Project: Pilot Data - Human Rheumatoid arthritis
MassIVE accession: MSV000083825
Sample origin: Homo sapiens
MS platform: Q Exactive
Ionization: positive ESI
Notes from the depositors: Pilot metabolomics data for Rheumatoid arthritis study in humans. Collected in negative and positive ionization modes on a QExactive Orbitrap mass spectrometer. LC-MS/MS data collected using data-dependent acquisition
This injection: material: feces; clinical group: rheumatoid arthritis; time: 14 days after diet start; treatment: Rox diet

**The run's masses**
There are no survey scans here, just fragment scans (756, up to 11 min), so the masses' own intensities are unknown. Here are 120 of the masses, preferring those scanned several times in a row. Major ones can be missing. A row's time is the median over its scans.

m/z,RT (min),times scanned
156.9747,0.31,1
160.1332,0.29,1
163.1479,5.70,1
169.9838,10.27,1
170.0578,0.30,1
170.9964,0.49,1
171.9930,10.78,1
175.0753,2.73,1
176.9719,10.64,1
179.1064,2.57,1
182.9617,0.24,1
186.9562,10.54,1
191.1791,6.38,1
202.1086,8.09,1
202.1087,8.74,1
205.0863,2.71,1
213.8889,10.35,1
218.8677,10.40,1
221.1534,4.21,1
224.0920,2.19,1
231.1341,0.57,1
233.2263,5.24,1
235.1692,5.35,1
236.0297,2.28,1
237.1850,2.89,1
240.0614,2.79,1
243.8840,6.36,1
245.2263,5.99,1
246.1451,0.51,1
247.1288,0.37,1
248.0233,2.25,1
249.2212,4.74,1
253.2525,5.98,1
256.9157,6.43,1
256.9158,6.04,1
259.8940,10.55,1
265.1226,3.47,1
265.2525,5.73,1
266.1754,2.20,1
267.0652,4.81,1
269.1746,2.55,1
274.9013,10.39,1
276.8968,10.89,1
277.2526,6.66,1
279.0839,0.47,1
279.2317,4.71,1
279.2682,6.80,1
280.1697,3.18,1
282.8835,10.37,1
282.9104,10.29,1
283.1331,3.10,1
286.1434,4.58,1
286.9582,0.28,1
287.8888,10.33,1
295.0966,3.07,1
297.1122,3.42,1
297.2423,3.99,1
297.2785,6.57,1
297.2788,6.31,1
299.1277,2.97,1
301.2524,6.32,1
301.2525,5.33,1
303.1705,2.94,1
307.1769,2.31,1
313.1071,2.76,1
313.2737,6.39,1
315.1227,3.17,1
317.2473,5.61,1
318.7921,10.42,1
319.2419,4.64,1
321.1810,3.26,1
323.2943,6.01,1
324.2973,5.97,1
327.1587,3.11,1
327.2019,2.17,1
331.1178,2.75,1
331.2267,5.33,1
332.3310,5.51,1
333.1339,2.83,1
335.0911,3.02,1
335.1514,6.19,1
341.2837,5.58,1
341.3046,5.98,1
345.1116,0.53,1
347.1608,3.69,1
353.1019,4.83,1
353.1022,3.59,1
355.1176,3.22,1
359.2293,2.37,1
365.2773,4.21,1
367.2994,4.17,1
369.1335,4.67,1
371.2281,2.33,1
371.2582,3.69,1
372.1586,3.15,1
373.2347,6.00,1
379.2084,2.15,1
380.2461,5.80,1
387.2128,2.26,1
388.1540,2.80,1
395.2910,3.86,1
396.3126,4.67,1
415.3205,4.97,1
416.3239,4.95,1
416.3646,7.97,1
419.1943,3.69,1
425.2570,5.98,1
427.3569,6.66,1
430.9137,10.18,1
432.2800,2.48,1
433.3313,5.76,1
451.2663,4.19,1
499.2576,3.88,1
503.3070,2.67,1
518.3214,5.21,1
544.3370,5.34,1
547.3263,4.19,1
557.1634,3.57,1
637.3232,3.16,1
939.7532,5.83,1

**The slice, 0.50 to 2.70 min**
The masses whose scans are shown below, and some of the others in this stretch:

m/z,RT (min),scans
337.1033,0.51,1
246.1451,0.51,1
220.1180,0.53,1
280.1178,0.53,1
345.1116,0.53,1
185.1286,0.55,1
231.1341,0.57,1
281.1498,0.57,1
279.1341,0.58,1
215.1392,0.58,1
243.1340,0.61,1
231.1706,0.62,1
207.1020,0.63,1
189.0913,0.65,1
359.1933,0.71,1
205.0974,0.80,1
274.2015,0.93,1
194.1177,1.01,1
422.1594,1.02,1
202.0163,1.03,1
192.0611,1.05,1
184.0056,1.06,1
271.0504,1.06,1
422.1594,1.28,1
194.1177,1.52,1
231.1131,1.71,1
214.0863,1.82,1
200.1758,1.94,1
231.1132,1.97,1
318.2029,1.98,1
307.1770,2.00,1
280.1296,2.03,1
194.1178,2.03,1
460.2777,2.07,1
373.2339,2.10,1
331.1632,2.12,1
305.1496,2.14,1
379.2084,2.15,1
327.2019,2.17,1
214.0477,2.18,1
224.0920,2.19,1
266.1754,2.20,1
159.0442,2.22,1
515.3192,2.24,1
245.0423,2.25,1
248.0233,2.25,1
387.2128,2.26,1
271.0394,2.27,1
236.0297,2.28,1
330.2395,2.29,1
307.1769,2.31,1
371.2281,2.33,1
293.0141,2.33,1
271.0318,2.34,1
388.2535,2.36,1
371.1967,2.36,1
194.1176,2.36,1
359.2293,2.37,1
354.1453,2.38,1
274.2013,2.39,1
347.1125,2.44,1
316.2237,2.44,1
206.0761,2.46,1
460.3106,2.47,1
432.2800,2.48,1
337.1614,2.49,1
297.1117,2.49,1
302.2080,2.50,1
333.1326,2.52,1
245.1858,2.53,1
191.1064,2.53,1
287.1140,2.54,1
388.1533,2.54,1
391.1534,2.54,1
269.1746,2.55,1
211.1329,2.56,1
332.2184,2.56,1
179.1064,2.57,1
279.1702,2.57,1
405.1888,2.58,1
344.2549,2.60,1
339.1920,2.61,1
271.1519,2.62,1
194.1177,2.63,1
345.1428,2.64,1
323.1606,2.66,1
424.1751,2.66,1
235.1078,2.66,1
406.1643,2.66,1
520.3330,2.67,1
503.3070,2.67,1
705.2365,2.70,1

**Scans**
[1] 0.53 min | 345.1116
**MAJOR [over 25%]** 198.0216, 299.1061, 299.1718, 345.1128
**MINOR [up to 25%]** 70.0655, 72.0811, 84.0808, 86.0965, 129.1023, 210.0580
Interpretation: Mass differences fit CH2O2 to 299.1061. Candidate ion formulas, none certain: C14H21N2O6S+ 0.78. The first would be C14H20N2O6S as [M+H]+. Assuming C14H21N2O6S+: assigned product ions: 299.1061 C13H19N2O4S+, 210.0580 C10H12NO2S+, 198.0216 C8H8NO3S+, 129.1023 C6H13N2O+, 86.0965 C5H12N+, 84.0808 C5H10N+, 72.0811 C4H10N+, 70.0655 C4H8N+.

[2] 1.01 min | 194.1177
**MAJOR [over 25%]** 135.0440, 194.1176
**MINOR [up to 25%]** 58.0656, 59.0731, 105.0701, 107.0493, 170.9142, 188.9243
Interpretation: Tentatively (4-carboxyphenyl)methyl-trimethylazanium, C[N+](C)(C)Cc1ccc(C(=O)O)cc1 (C11H16NO2, [M]+). Estimated probability 0.57.
Peak formulas, by exact mass: 58.0656 = C3H8N+ (C8H8O2 lost); 105.0701 = C8H9+ (C3H7NO2 lost); 135.0440 = C8H7O2+ (C3H9N lost); 194.1176 = C11H16NO2+ (precursor)
Ranked candidates for C11H16NO2 [M]+: (4-carboxyphenyl)methyl-trimethylazanium, C[N+](C)(C)Cc1ccc(C(=O)O)cc1 (57%); (3-carboxyphenyl)methyl-trimethylazanium, C[N+](C)(C)Cc1cccc(C(=O)O)c1 (6%); not listed (37%)

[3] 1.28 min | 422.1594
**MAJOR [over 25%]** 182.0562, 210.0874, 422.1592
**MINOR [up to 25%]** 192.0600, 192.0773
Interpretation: Tentatively O=c1n(CCCN2CCN(c3ccc(O)c(Cl)c3)CC2)nc2n1C=CC(O)C2O (C19H24ClN5O4, [M+H]+). Estimated probability 0.50.
Peak formulas, by exact mass: 182.0562 = C7H8N3O3+; 192.0773 = C9H10N3O2+; 210.0874 = C9H12N3O3+; 422.1592 = C19H25ClN5O4+ (precursor)
Ranked candidates for C19H24ClN5O4 [M+H]+: O=c1n(CCCN2CCN(c3ccc(O)c(Cl)c3)CC2)nc2n1C=CC(O)C2O (50%); not listed (50%)

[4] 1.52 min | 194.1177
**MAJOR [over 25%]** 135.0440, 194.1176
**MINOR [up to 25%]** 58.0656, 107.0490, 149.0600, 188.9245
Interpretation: Tentatively (4-carboxyphenyl)methyl-trimethylazanium, C[N+](C)(C)Cc1ccc(C(=O)O)cc1 (C11H16NO2, [M]+). Estimated probability 0.58.
Peak formulas, by exact mass: 58.0656 = C3H8N+ (C8H8O2 lost); 107.0490 = C7H7O+ (C4H9NO lost); 135.0440 = C8H7O2+ (C3H9N lost); 194.1176 = C11H16NO2+ (precursor)
Ranked candidates for C11H16NO2 [M]+: (4-carboxyphenyl)methyl-trimethylazanium, C[N+](C)(C)Cc1ccc(C(=O)O)cc1 (58%); (3-carboxyphenyl)methyl-trimethylazanium, C[N+](C)(C)Cc1cccc(C(=O)O)c1 (6%); not listed (36%)

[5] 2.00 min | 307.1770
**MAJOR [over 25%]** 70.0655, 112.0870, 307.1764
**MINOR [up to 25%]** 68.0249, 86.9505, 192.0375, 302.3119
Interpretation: Small ions: 112.0870 C5H10N3+, 70.0655 C4H8N+. Candidate ion formulas, none certain: C15H23N4O3+ 0.16.

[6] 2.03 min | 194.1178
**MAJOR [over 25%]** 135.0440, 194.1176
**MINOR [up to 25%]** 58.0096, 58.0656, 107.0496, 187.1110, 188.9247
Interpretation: Tentatively (4-carboxyphenyl)methyl-trimethylazanium, C[N+](C)(C)Cc1ccc(C(=O)O)cc1 (C11H16NO2, [M]+). Estimated probability 0.58.
Peak formulas, by exact mass: 58.0656 = C3H8N+ (C8H8O2 lost); 135.0440 = C8H7O2+ (C3H9N lost); 194.1176 = C11H16NO2+ (precursor)
Ranked candidates for C11H16NO2 [M]+: (4-carboxyphenyl)methyl-trimethylazanium, C[N+](C)(C)Cc1ccc(C(=O)O)cc1 (58%); (3-carboxyphenyl)methyl-trimethylazanium, C[N+](C)(C)Cc1cccc(C(=O)O)c1 (6%); not listed (36%)

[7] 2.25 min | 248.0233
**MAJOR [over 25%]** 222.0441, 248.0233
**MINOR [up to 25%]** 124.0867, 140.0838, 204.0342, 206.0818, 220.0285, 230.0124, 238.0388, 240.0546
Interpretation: Likely calcium adduct ion: CaC10H10NO4+. Estimated probability 0.82.

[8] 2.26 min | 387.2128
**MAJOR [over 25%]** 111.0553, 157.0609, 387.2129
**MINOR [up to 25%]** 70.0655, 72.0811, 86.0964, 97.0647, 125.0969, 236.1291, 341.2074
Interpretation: Tentative composition C18H31N2O7+. Estimated probability 0.60.
Peak formulas, by exact mass: 86.0964 = C5H12N+; 111.0553 = C5H7N2O+; 157.0609 = C6H9N2O3+; 236.1291 = C13H18NO3+ (C5H13NO4 lost); 341.2074 = C17H29N2O5+ (CH2O2 lost); 387.2129 = C18H31N2O7+ (precursor)

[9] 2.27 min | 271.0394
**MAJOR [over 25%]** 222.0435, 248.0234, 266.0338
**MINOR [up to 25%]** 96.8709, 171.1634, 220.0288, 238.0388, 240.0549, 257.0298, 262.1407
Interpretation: Likely metal adduct ion. Estimated probability 0.66.

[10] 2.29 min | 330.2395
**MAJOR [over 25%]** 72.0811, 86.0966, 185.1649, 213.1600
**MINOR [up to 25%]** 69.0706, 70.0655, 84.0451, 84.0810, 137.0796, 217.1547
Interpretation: Ion C16H32N3O4+, likely [M+H]+ of C16H31N3O4; structure open. Estimated probability 0.99.
Peak formulas, by exact mass: 70.0655 = C4H8N+; 72.0811 = C4H10N+; 84.0810 = C5H10N+; 86.0966 = C5H12N+; 185.1649 = C10H21N2O+ (C6H11NO3 lost); 213.1600 = C11H21N2O2+ (C5H11NO2 lost); 217.1547 = C10H21N2O3+ (C6H11NO lost)
Ranked candidates for C16H31N3O4 [M+H]+: Leu-Val-Val, CC(C)CC(N)C(=O)NC(C(=O)NC(C(=O)O)C(C)C)C(C)C (11%); Ile-Val-Val, CCC(C)C(N)C(=O)NC(C(=O)NC(C(=O)O)C(C)C)C(C)C (5%); Val-Ile-Val, CCC(C)C(NC(=O)C(N)C(C)C)C(=O)NC(C(=O)O)C(C)C (5%); Val-Leu-Val, CC(C)CC(NC(=O)C(N)C(C)C)C(=O)NC(C(=O)O)C(C)C (3%); not listed (76%)

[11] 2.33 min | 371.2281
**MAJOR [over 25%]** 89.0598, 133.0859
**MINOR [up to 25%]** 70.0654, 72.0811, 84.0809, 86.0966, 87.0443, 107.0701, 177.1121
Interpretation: Small ions: 133.0859 C6H13O3+, 89.0598 C4H9O2+, 86.0966 C5H12N+, 84.0809 C5H10N+, 72.0811 C4H10N+, 70.0654 C4H8N+. Candidate ion formulas, none certain: C17H31N4O5+ 0.23.

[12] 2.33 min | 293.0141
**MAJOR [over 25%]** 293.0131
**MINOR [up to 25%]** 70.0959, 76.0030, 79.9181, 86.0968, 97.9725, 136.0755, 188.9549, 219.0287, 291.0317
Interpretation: The ion is C9H10N4NaO2S2+. This ion alone may not settle the call.

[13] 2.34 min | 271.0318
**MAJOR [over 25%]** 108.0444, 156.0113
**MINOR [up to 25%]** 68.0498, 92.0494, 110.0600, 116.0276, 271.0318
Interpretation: [M+H]+ of sulfamethizole (C9H10N4O2S2); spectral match. Cc1nnc(NS(=O)(=O)c2ccc(N)cc2)s1 No standard was run, so an isomer is possible.
Peak formulas, by exact mass: 92.0494 = C6H6N+ (piece *c1ccc(N)cc1); 108.0444 = C6H6NO+ (C3H5N3OS2 lost); 110.0600 = C6H8NO+ (C3H3N3OS2 lost); 116.0276 = C3H6N3S+ (C6H5NO2S lost); 156.0113 = C6H6NO2S+ (piece *S(=O)(=O)c1ccc(N)cc1); 271.0318 = C9H11N4O2S2+ (precursor)

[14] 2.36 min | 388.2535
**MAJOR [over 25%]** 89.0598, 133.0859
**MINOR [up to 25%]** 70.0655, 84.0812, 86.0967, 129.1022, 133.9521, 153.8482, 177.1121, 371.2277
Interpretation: [M+NH4]+ of C16H34O9, probably Octaethylene glycol, OCCOCCOCCOCCOCCOCCOCCOCCO. Estimated probability 0.90.
Peak formulas, by exact mass: 89.0598 = C4H9O2+ (piece *CCOCCO); 133.0859 = C6H13O3+ (piece *CCOCCOCCO); 177.1121 = C8H17O4+ (piece *CCOCCOCCOCCO); 371.2277 = C16H35O9+ (NH3 lost)
Ranked candidates for C16H34O9 [M+NH4]+: Octaethylene glycol, OCCOCCOCCOCCOCCOCCOCCOCCO (90%); not listed (10%)

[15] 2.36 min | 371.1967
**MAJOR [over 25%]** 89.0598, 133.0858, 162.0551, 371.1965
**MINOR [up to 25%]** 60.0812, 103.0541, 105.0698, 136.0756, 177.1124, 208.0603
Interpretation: Small ions: 136.0756 C8H10NO+, 133.0858 C6H13O3+, 105.0698 C8H9+, 103.0541 C8H7+, 89.0598 C4H9O2+, 60.0812 C3H10N+.

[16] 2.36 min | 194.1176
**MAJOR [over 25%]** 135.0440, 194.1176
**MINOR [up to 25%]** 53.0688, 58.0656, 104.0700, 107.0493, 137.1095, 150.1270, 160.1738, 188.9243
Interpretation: Tentatively (4-carboxyphenyl)methyl-trimethylazanium, C[N+](C)(C)Cc1ccc(C(=O)O)cc1 (C11H16NO2, [M]+). Estimated probability 0.57.
Peak formulas, by exact mass: 58.0656 = C3H8N+ (C8H8O2 lost); 135.0440 = C8H7O2+ (C3H9N lost); 194.1176 = C11H16NO2+ (precursor)
Ranked candidates for C11H16NO2 [M]+: (4-carboxyphenyl)methyl-trimethylazanium, C[N+](C)(C)Cc1ccc(C(=O)O)cc1 (57%); (3-carboxyphenyl)methyl-trimethylazanium, C[N+](C)(C)Cc1cccc(C(=O)O)c1 (6%); not listed (37%)

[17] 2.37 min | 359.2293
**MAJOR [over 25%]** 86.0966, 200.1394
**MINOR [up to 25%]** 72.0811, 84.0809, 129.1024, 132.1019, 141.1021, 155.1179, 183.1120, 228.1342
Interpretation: [M+H]+ of C16H30N4O5; a weak lead is Asn-Leu-Ile, CCC(C)C(NC(=O)C(CC(C)C)NC(=O)C(N)CC(N)=O)C(=O)O or something close to it. Estimated probability 0.52.
Peak formulas, by exact mass: 72.0811 = C4H10N+; 84.0809 = C5H10N+; 86.0966 = C5H12N+; 129.1024 = C6H13N2O+; 132.1019 = C6H14NO2+; 141.1021 = C7H13N2O+; 155.1179 = C8H15N2O+; 183.1120 = C9H15N2O2+ (C7H16N2O3 lost); 200.1394 = C9H18N3O2+ (C7H13NO3 lost); 228.1342 = C10H18N3O3+ (C6H13NO2 lost)

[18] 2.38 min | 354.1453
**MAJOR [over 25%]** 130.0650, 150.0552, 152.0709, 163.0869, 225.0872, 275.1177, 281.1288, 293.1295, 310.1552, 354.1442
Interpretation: Ion C19H20N3O4+, likely [M+H]+ of C19H19N3O4; structure open. Estimated probability 0.86.
Peak formulas, by exact mass: 130.0650 = C9H8N+; 150.0552 = C8H8NO2+; 152.0709 = C8H10NO2+; 163.0869 = C9H11N2O+ (C10H9NO3 lost); 225.0872 = C10H13N2O4+ (C9H7N lost); 275.1177 = C18H15N2O+ (CH5NO3 lost); 281.1288 = C17H17N2O2+ (C2H3NO2 lost); 293.1295 = C18H17N2O2+ (CH3NO2 lost); 310.1552 = C18H20N3O2+ (CO2 lost); 354.1442 = C19H20N3O4+ (precursor)
Ranked candidates for C19H19N3O4 [M+H]+: Cc1ncc(CO)c(C2NC(C(=O)O)Cc3c2[nH]c2ccccc32)c1O (46%); Cc1ncc(CO)c(C=NC(Cc2c[nH]c3ccccc23)C(=O)O)c1O (9%); O=C(O)C1=CC(=CC=NC(Cc2c[nH]c3ccccc23)C(=O)O)CCN1 (3%); not listed (42%)

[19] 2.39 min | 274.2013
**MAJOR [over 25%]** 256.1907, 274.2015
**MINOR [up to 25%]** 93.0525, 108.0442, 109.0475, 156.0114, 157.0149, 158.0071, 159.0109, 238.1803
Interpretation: Ion C14H28NO4+, likely [M+H]+ of C14H27NO4; structure open. Estimated probability 0.83.
Peak formulas, by exact mass: 108.0442 = C6H6NO+; 238.1803 = C14H24NO2+ (2 H2O lost); 256.1907 = C14H26NO3+ (H2O lost); 274.2015 = C14H28NO4+ (precursor)

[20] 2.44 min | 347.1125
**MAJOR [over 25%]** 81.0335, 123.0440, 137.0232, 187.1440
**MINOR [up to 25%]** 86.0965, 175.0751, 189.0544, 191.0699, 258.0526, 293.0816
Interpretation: Mass differences fit 3 H2O to 293.0816. Small ions: 123.0440 C7H7O2+, 86.0965 C5H12N+, 81.0335 C5H5O+.

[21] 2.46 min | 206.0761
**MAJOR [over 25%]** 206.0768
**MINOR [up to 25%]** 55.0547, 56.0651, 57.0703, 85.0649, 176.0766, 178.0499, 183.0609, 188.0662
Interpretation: Mass differences fit H2O to 188.0662.

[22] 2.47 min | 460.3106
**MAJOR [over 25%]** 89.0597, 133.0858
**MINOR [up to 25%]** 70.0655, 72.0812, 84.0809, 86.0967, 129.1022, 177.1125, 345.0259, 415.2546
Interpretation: Tentative composition C20H46NO10+. Estimated probability 0.88.
Peak formulas, by exact mass: 89.0597 = C4H9O2+; 133.0858 = C6H13O3+; 177.1125 = C8H17O4+; 415.2546 = C18H39O10+ (C2H7N lost)

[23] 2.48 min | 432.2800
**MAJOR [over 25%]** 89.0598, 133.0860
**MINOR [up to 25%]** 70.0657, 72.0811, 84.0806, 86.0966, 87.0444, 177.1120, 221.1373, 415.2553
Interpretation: [M+NH4]+ of C18H38O10, probably Nonaethylene glycol, OCCOCCOCCOCCOCCOCCOCCOCCOCCO. Estimated probability 0.86.
Peak formulas, by exact mass: 87.0444 = C4H7O2+; 89.0598 = C4H9O2+ (piece *CCOCCO); 133.0860 = C6H13O3+ (piece *CCOCCOCCO); 177.1120 = C8H17O4+ (piece *CCOCCOCCOCCO); 415.2553 = C18H39O10+ (NH3 lost)
Ranked candidates for C18H38O10 [M+NH4]+: Nonaethylene glycol, OCCOCCOCCOCCOCCOCCOCCOCCOCCO (86%); not listed (14%)

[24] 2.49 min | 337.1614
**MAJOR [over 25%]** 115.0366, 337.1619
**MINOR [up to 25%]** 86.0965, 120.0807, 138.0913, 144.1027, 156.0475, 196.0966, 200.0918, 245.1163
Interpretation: Small ions: 138.0913 C8H12NO+, 120.0807 C8H10N+, 86.0965 C5H12N+.

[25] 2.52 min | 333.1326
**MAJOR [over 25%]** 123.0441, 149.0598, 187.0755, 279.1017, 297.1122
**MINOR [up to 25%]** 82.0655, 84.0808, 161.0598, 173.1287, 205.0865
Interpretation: Mass differences fit 2 H2O to 297.1122, 3 H2O to 279.1017, C6H10O4 to 187.0755. Small ions: 173.1287 C8H17N2O2+, 123.0441 C7H7O2+, 84.0808 C5H10N+, 82.0655 C5H8N+.

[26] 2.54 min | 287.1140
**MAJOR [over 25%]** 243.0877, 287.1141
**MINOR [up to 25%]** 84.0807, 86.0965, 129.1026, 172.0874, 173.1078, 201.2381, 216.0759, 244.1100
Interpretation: [M+H]+ of C14H14N4O3, probably 10-(2-hydroxyethyl)-7,8-dimethylbenzo[g]pteridine-2,4-dione, Cc1cc2nc3c(=O)[nH]c(=O)nc-3n(CCO)c2cc1C. Estimated probability 0.73.
Peak formulas, by exact mass: 84.0807 = C5H10N+; 172.0874 = C10H10N3+ (C4H5NO3 lost); 173.1078 = C11H13N2+ (C3H2N2O3 lost); 243.0877 = C12H11N4O2+ (C2H4O lost); 287.1141 = C14H15N4O3+ (precursor)
Ranked candidates for C14H14N4O3 [M+H]+: 10-(2-hydroxyethyl)-7,8-dimethylbenzo[g]pteridine-2,4-dione, Cc1cc2nc3c(=O)[nH]c(=O)nc-3n(CCO)c2cc1C (73%); not listed (27%)

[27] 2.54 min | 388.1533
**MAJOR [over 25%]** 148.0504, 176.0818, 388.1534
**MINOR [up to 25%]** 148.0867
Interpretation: Tentatively 4'-hydroxytrazodone, O=c1n(CCCN2CCN(c3ccc(O)c(Cl)c3)CC2)nc2ccccn12 (C19H22ClN5O2, [M+H]+). Estimated probability 0.63.
Peak formulas, by exact mass: 148.0504 = C7H6N3O+; 148.0867 = C8H10N3+; 176.0818 = C9H10N3O+; 388.1534 = C19H23ClN5O2+ (precursor)
Ranked candidates for C19H22ClN5O2 [M+H]+: 4'-hydroxytrazodone, O=c1n(CCCN2CCN(c3ccc(O)c(Cl)c3)CC2)nc2ccccn12 (63%); O=c1n(CCC[N+]2([O-])CCN(c3cccc(Cl)c3)CC2)nc2ccccn12 (4%); not listed (33%)

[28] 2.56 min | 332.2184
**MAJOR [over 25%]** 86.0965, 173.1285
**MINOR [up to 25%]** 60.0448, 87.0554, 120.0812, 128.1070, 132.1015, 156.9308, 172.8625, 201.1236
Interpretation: Ion C15H30N3O5+, likely [M+H]+ of C15H29N3O5; structure open. Estimated probability 0.99.
Peak formulas, by exact mass: 60.0448 = C2H6NO+; 86.0965 = C5H12N+; 87.0554 = C3H7N2O+; 128.1070 = C7H14NO+; 132.1015 = C6H14NO2+; 173.1285 = C8H17N2O2+ (C7H13NO3 lost); 201.1236 = C9H17N2O3+ (C6H13NO2 lost)
Ranked candidates for C15H29N3O5 [M+H]+: Ser-Ile-Ile, CCC(C)C(NC(=O)C(NC(=O)C(N)CO)C(C)CC)C(=O)O (16%); Ser-Ile-Leu, CCC(C)C(NC(=O)C(N)CO)C(=O)NC(CC(C)C)C(=O)O (10%); Ser-Leu-Leu, CC(C)CC(NC(=O)C(CC(C)C)NC(=O)C(N)CO)C(=O)O (4%); Ser-Leu-Ile, CCC(C)C(NC(=O)C(CC(C)C)NC(=O)C(N)CO)C(=O)O (4%); not listed (66%)

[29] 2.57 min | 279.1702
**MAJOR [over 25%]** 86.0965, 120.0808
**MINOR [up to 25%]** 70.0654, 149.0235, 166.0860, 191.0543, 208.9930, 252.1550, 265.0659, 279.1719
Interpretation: Ion C15H23N2O3+, likely [M+H]+ of C15H22N2O3; structure open. Estimated probability 0.94. Class: Carboxylic acids and derivatives.
Peak formulas, by exact mass: 70.0654 = C4H8N+; 86.0965 = C5H12N+ (C10H11NO3 lost); 120.0808 = C8H10N+ (C7H13NO3 lost); 149.0235 = C8H5O3+ (C7H18N2 lost); 166.0860 = C9H12NO2+ (C6H11NO lost); 279.1719 = C15H23N2O3+ (precursor)
Ranked candidates for C15H22N2O3 [M+H]+: H-Leu-Phe-OH, CC(C)CC(N)C(=O)NC(Cc1ccccc1)C(=O)O (12%); H-Phe-Leu-OH, CC(C)CC(NC(=O)C(N)Cc1ccccc1)C(=O)O (6%); H-Ile-Phe, CCC(C)C(N)C(=O)NC(Cc1ccccc1)C(=O)O (5%); Phenylalanylisoleucine, CCC(C)C(NC(=O)C(N)Cc1ccccc1)C(=O)O (3%); not listed (74%)

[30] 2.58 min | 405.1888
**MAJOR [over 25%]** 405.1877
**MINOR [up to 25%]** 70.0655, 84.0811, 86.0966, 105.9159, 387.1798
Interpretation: C21H24F3N4O+ fits the precursor's mass; [M+H]+ of C21H23F3N4O. Structure not assigned.
Peak formulas, by exact mass: 70.0655 = C4H8N+; 84.0811 = C5H10N+; 86.0966 = C5H12N+; 387.1798 = C21H22F3N4+ (H2O lost); 405.1877 = C21H24F3N4O+ (precursor)

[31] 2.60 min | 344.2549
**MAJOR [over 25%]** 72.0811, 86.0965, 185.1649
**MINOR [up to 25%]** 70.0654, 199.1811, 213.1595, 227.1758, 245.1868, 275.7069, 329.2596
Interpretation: [M+H]+ of C17H33N3O4; a weak lead is Val-Leu-Ile, CCC(C)C(NC(=O)C(CC(C)C)NC(=O)C(N)C(C)C)C(=O)O or something close to it. Estimated probability 0.51.
Peak formulas, by exact mass: 72.0811 = C4H10N+; 86.0965 = C5H12N+; 185.1649 = C10H21N2O+ (C7H13NO3 lost); 199.1811 = C11H23N2O+ (C6H11NO3 lost); 213.1595 = C11H21N2O2+ (C6H13NO2 lost); 245.1868 = C12H25N2O3+ (C5H9NO lost)

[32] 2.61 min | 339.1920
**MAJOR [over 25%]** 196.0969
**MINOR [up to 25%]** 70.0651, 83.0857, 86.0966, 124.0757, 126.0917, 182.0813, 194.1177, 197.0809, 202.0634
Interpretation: Small ions: 126.0917 C7H12NO+, 124.0757 C7H10NO+, 86.0966 C5H12N+, 83.0857 C6H11+. Candidate ion formulas, none certain: C17H27N2O5+ 0.24.

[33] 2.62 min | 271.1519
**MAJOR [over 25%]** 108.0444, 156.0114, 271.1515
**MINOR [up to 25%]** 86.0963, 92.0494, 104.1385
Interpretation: Small ions: 108.0444 C6H6NO+, 92.0494 C6H6N+, 86.0963 C5H12N+.

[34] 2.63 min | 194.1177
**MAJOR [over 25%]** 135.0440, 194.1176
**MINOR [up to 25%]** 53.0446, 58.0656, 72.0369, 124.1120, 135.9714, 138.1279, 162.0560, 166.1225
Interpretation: Tentatively (4-carboxyphenyl)methyl-trimethylazanium, C[N+](C)(C)Cc1ccc(C(=O)O)cc1 (C11H16NO2, [M]+). Estimated probability 0.57.
Peak formulas, by exact mass: 58.0656 = C3H8N+ (C8H8O2 lost); 135.0440 = C8H7O2+ (C3H9N lost); 138.1279 = C9H16N+ (C2O2 lost); 166.1225 = C10H16NO+ (CO lost); 194.1176 = C11H16NO2+ (precursor)
Ranked candidates for C11H16NO2 [M]+: (4-carboxyphenyl)methyl-trimethylazanium, C[N+](C)(C)Cc1ccc(C(=O)O)cc1 (57%); (3-carboxyphenyl)methyl-trimethylazanium, C[N+](C)(C)Cc1cccc(C(=O)O)c1 (6%); not listed (37%)

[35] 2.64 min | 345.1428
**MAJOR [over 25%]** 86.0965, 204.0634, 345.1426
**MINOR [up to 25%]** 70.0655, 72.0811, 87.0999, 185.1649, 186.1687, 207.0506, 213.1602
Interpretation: Small ions: 86.0965 C5H12N+, 72.0811 C4H10N+, 70.0655 C4H8N+.

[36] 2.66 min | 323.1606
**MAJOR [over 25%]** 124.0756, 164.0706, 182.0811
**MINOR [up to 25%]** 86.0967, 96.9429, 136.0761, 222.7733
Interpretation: Tentative composition C16H23N2O5+. Estimated probability 0.51.
Peak formulas, by exact mass: 124.0756 = C7H10NO+ (C9H13NO4 lost); 136.0761 = C8H10NO+ (C8H13NO4 lost); 164.0706 = C9H10NO2+ (C7H13NO3 lost); 182.0811 = C9H12NO3+ (C7H11NO2 lost)

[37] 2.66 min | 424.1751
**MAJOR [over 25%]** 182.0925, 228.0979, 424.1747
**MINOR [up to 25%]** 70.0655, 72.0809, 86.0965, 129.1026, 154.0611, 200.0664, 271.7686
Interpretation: Tentative composition C19H27ClN5O4+. This ion alone may not settle the call. Estimated probability 0.52.
Peak formulas, by exact mass: 70.0655 = C4H8N+; 72.0809 = C4H10N+; 86.0965 = C5H12N+; 129.1026 = C6H13N2O+; 154.0611 = C6H8N3O2+; 182.0925 = C8H12N3O2+; 200.0664 = C7H10N3O4+; 228.0979 = C9H14N3O4+ (C10H13ClN2 lost); 424.1747 = C19H27ClN5O4+ (precursor)

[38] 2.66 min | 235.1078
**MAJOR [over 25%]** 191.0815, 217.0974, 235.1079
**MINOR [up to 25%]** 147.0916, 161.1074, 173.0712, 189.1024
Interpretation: Tentatively 4-(2-hydroxyethyl)-6,7-dimethyl-1H-quinoxaline-2,3-dione, Cc1cc2[nH]c(=O)c(=O)n(CCO)c2cc1C (C12H14N2O3, [M+H]+). Estimated probability 0.56.
Peak formulas, by exact mass: 147.0916 = C9H11N2+ (C3H4O3 lost); 161.1074 = C10H13N2+ (C2H2O3 lost); 189.1024 = C11H13N2O+ (CH2O2 lost); 191.0815 = C10H11N2O2+ (C2H4O lost); 217.0974 = C12H13N2O2+ (H2O lost); 235.1079 = C12H15N2O3+ (precursor)
Ranked candidates for C12H14N2O3 [M+H]+: 4-(2-hydroxyethyl)-6,7-dimethyl-1H-quinoxaline-2,3-dione, Cc1cc2[nH]c(=O)c(=O)n(CCO)c2cc1C (56%); not listed (44%)

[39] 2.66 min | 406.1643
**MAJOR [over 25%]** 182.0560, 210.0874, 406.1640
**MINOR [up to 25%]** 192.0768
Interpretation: Tentative composition C19H25ClN5O3+. Estimated probability 0.57.
Peak formulas, by exact mass: 182.0560 = C7H8N3O3+; 210.0874 = C9H12N3O3+ (C10H13ClN2 lost); 406.1640 = C19H25ClN5O3+ (precursor)

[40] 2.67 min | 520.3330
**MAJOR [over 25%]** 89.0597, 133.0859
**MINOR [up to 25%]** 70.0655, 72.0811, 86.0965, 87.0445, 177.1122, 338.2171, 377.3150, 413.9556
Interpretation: [M+NH4]+ of C22H46O12: undecaethylene glycol, OCCOCCOCCOCCOCCOCCOCCOCCOCCOCCOCCO. Estimated probability 0.93. Class: Organooxygen compounds.
Peak formulas, by exact mass: 87.0445 = C4H7O2+; 89.0597 = C4H9O2+ (piece *CCOCCO); 133.0859 = C6H13O3+ (piece *CCOCCOCCO); 177.1122 = C8H17O4+ (piece *CCOCCOCCOCCO)
Ranked candidates for C22H46O12 [M+NH4]+: undecaethylene glycol, OCCOCCOCCOCCOCCOCCOCCOCCOCCOCCOCCO (93%); not listed (7%)

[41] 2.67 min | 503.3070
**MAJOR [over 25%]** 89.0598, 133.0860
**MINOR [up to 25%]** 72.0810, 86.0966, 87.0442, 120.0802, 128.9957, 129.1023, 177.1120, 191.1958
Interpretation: Appears at about the same time as scan 40, and together they fit one molecule, C22H46O12, as [M+NH4]+ there and [M+H]+ here. From this scan alone: Small ions: 133.0860 C6H13O3+, 129.1023 C6H13N2O+, 89.0598 C4H9O2+, 87.0442 C4H7O2+, 86.0966 C5H12N+, 72.0810 C4H10N+. Candidate ion formulas, none certain: C23H43N4O8+ 0.16.

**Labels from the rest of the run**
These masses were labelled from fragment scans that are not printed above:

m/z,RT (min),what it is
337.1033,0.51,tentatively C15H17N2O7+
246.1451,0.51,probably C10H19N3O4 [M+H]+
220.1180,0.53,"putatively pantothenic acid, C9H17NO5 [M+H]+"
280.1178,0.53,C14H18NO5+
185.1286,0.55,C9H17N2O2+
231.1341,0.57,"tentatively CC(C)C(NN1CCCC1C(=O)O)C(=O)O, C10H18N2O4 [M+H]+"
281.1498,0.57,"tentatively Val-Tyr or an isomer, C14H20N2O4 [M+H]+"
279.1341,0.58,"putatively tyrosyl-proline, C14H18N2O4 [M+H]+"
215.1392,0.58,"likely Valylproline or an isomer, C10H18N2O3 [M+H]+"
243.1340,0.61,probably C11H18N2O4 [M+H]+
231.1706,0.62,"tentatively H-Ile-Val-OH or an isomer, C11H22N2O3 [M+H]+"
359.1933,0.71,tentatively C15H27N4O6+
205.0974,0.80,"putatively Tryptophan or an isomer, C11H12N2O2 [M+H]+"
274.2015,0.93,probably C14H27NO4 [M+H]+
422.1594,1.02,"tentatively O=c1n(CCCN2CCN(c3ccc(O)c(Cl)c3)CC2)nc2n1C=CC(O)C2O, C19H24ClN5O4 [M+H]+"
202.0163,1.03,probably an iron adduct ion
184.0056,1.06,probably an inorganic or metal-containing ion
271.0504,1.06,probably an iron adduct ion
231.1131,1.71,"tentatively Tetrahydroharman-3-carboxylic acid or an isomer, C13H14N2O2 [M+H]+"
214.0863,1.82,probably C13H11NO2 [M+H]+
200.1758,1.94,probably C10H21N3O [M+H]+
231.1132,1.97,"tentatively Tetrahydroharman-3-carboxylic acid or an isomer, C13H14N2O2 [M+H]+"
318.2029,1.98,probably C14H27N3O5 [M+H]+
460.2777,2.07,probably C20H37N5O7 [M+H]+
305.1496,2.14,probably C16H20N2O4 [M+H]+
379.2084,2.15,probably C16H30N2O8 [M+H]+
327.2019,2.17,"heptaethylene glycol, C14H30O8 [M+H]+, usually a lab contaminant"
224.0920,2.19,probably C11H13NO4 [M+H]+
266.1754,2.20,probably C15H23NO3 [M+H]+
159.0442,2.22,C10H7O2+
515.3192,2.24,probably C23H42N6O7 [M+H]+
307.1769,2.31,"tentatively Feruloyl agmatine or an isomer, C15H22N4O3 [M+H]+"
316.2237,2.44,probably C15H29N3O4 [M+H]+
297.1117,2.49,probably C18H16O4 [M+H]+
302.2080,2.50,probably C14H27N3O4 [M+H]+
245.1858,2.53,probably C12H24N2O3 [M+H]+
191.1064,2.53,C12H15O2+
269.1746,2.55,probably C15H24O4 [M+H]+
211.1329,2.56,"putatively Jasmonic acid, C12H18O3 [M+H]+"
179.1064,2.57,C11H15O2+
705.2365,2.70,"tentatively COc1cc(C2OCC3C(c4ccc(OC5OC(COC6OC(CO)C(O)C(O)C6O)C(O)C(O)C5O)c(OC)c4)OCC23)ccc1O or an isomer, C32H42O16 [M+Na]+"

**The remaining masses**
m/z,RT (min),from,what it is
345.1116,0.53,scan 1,unknown
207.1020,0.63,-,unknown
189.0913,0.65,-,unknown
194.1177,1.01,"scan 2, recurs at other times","tentatively (4-carboxyphenyl)methyl-trimethylazanium, C11H16NO2 [M]+, usually a lab contaminant (perhaps background, or a peak's tail)"
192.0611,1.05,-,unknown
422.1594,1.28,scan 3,"tentatively O=c1n(CCCN2CCN(c3ccc(O)c(Cl)c3)CC2)nc2n1C=CC(O)C2O, C19H24ClN5O4 [M+H]+"
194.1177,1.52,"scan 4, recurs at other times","tentatively (4-carboxyphenyl)methyl-trimethylazanium, C11H16NO2 [M]+, usually a lab contaminant (perhaps background, or a peak's tail)"
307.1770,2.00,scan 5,unknown
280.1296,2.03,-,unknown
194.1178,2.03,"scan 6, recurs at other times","tentatively (4-carboxyphenyl)methyl-trimethylazanium, C11H16NO2 [M]+, usually a lab contaminant (perhaps background, or a peak's tail)"
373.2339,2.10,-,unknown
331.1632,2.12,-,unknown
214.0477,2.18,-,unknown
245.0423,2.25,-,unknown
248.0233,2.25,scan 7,probably a calcium adduct ion
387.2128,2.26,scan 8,tentatively C18H31N2O7+
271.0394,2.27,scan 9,probably a metal adduct ion
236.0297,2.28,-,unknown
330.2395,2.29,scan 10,probably C16H31N3O4 [M+H]+
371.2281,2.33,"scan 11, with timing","probably [M+H]+ of the molecule that gives 388.2535 (likely Octaethylene glycol), usually a lab contaminant"
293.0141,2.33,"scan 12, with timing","probably [M+Na]+ of the molecule that gives 271.0318 (putatively sulfamethizole), often an added standard"
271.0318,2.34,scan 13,"putatively sulfamethizole, C9H10N4O2S2 [M+H]+, often an added standard"
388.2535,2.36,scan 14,"likely Octaethylene glycol, C16H34O9 [M+NH4]+, usually a lab contaminant"
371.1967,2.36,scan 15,unknown
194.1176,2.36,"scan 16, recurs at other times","tentatively (4-carboxyphenyl)methyl-trimethylazanium, C11H16NO2 [M]+, usually a lab contaminant (perhaps background, or a peak's tail)"
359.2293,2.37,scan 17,"tentatively Asn-Leu-Ile or an isomer, C16H30N4O5 [M+H]+"
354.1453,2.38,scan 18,probably C19H19N3O4 [M+H]+
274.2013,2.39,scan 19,probably C14H27NO4 [M+H]+
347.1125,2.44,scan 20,unknown
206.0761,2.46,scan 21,unknown
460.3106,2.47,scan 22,tentatively C20H46NO10+
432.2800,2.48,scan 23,"likely Nonaethylene glycol, C18H38O10 [M+NH4]+, usually a lab contaminant"
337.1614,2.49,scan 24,unknown
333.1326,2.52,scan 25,unknown
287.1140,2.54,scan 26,"likely 10-(2-hydroxyethyl)-7,8-dimethylbenzo[g]pteridine-2,4-dione, C14H14N4O3 [M+H]+"
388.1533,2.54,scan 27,"tentatively 4'-hydroxytrazodone, C19H22ClN5O2 [M+H]+"
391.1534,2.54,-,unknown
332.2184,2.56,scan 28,probably C15H29N3O5 [M+H]+
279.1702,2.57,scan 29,probably C15H22N2O3 [M+H]+
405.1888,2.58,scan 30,probably C21H23F3N4O [M+H]+
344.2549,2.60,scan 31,"tentatively Val-Leu-Ile or an isomer, C17H33N3O4 [M+H]+"
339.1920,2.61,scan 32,unknown
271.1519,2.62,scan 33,unknown
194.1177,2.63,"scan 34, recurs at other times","tentatively (4-carboxyphenyl)methyl-trimethylazanium, C11H16NO2 [M]+, usually a lab contaminant (perhaps background, or a peak's tail)"
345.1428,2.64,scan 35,unknown
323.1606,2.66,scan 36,tentatively C16H23N2O5+
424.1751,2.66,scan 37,tentatively C19H27ClN5O4+
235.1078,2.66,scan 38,"tentatively 4-(2-hydroxyethyl)-6,7-dimethyl-1H-quinoxaline-2,3-dione, C12H14N2O3 [M+H]+"
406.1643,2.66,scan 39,tentatively C19H25ClN5O3+
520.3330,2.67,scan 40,"undecaethylene glycol, C22H46O12 [M+NH4]+, usually a lab contaminant"
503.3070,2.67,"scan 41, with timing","probably [M+H]+ of the molecule that gives 520.3330 (undecaethylene glycol), usually a lab contaminant"

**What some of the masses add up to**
- At 2.34 min, 2 masses probably come from one molecule, putatively sulfamethizole (C9H10N4O2S2), often an added standard: 271.0318 [M+H]+ and 293.0141 [M+Na]+.
- At 2.36 min, 2 masses probably come from one molecule, likely Octaethylene glycol (C16H34O9), usually a lab contaminant: 388.2535 [M+NH4]+ and 371.2281 [M+H]+.
- At 2.67 min, 2 masses probably come from one molecule, undecaethylene glycol (C22H46O12), usually a lab contaminant: 520.3330 [M+NH4]+ and 503.3070 [M+H]+.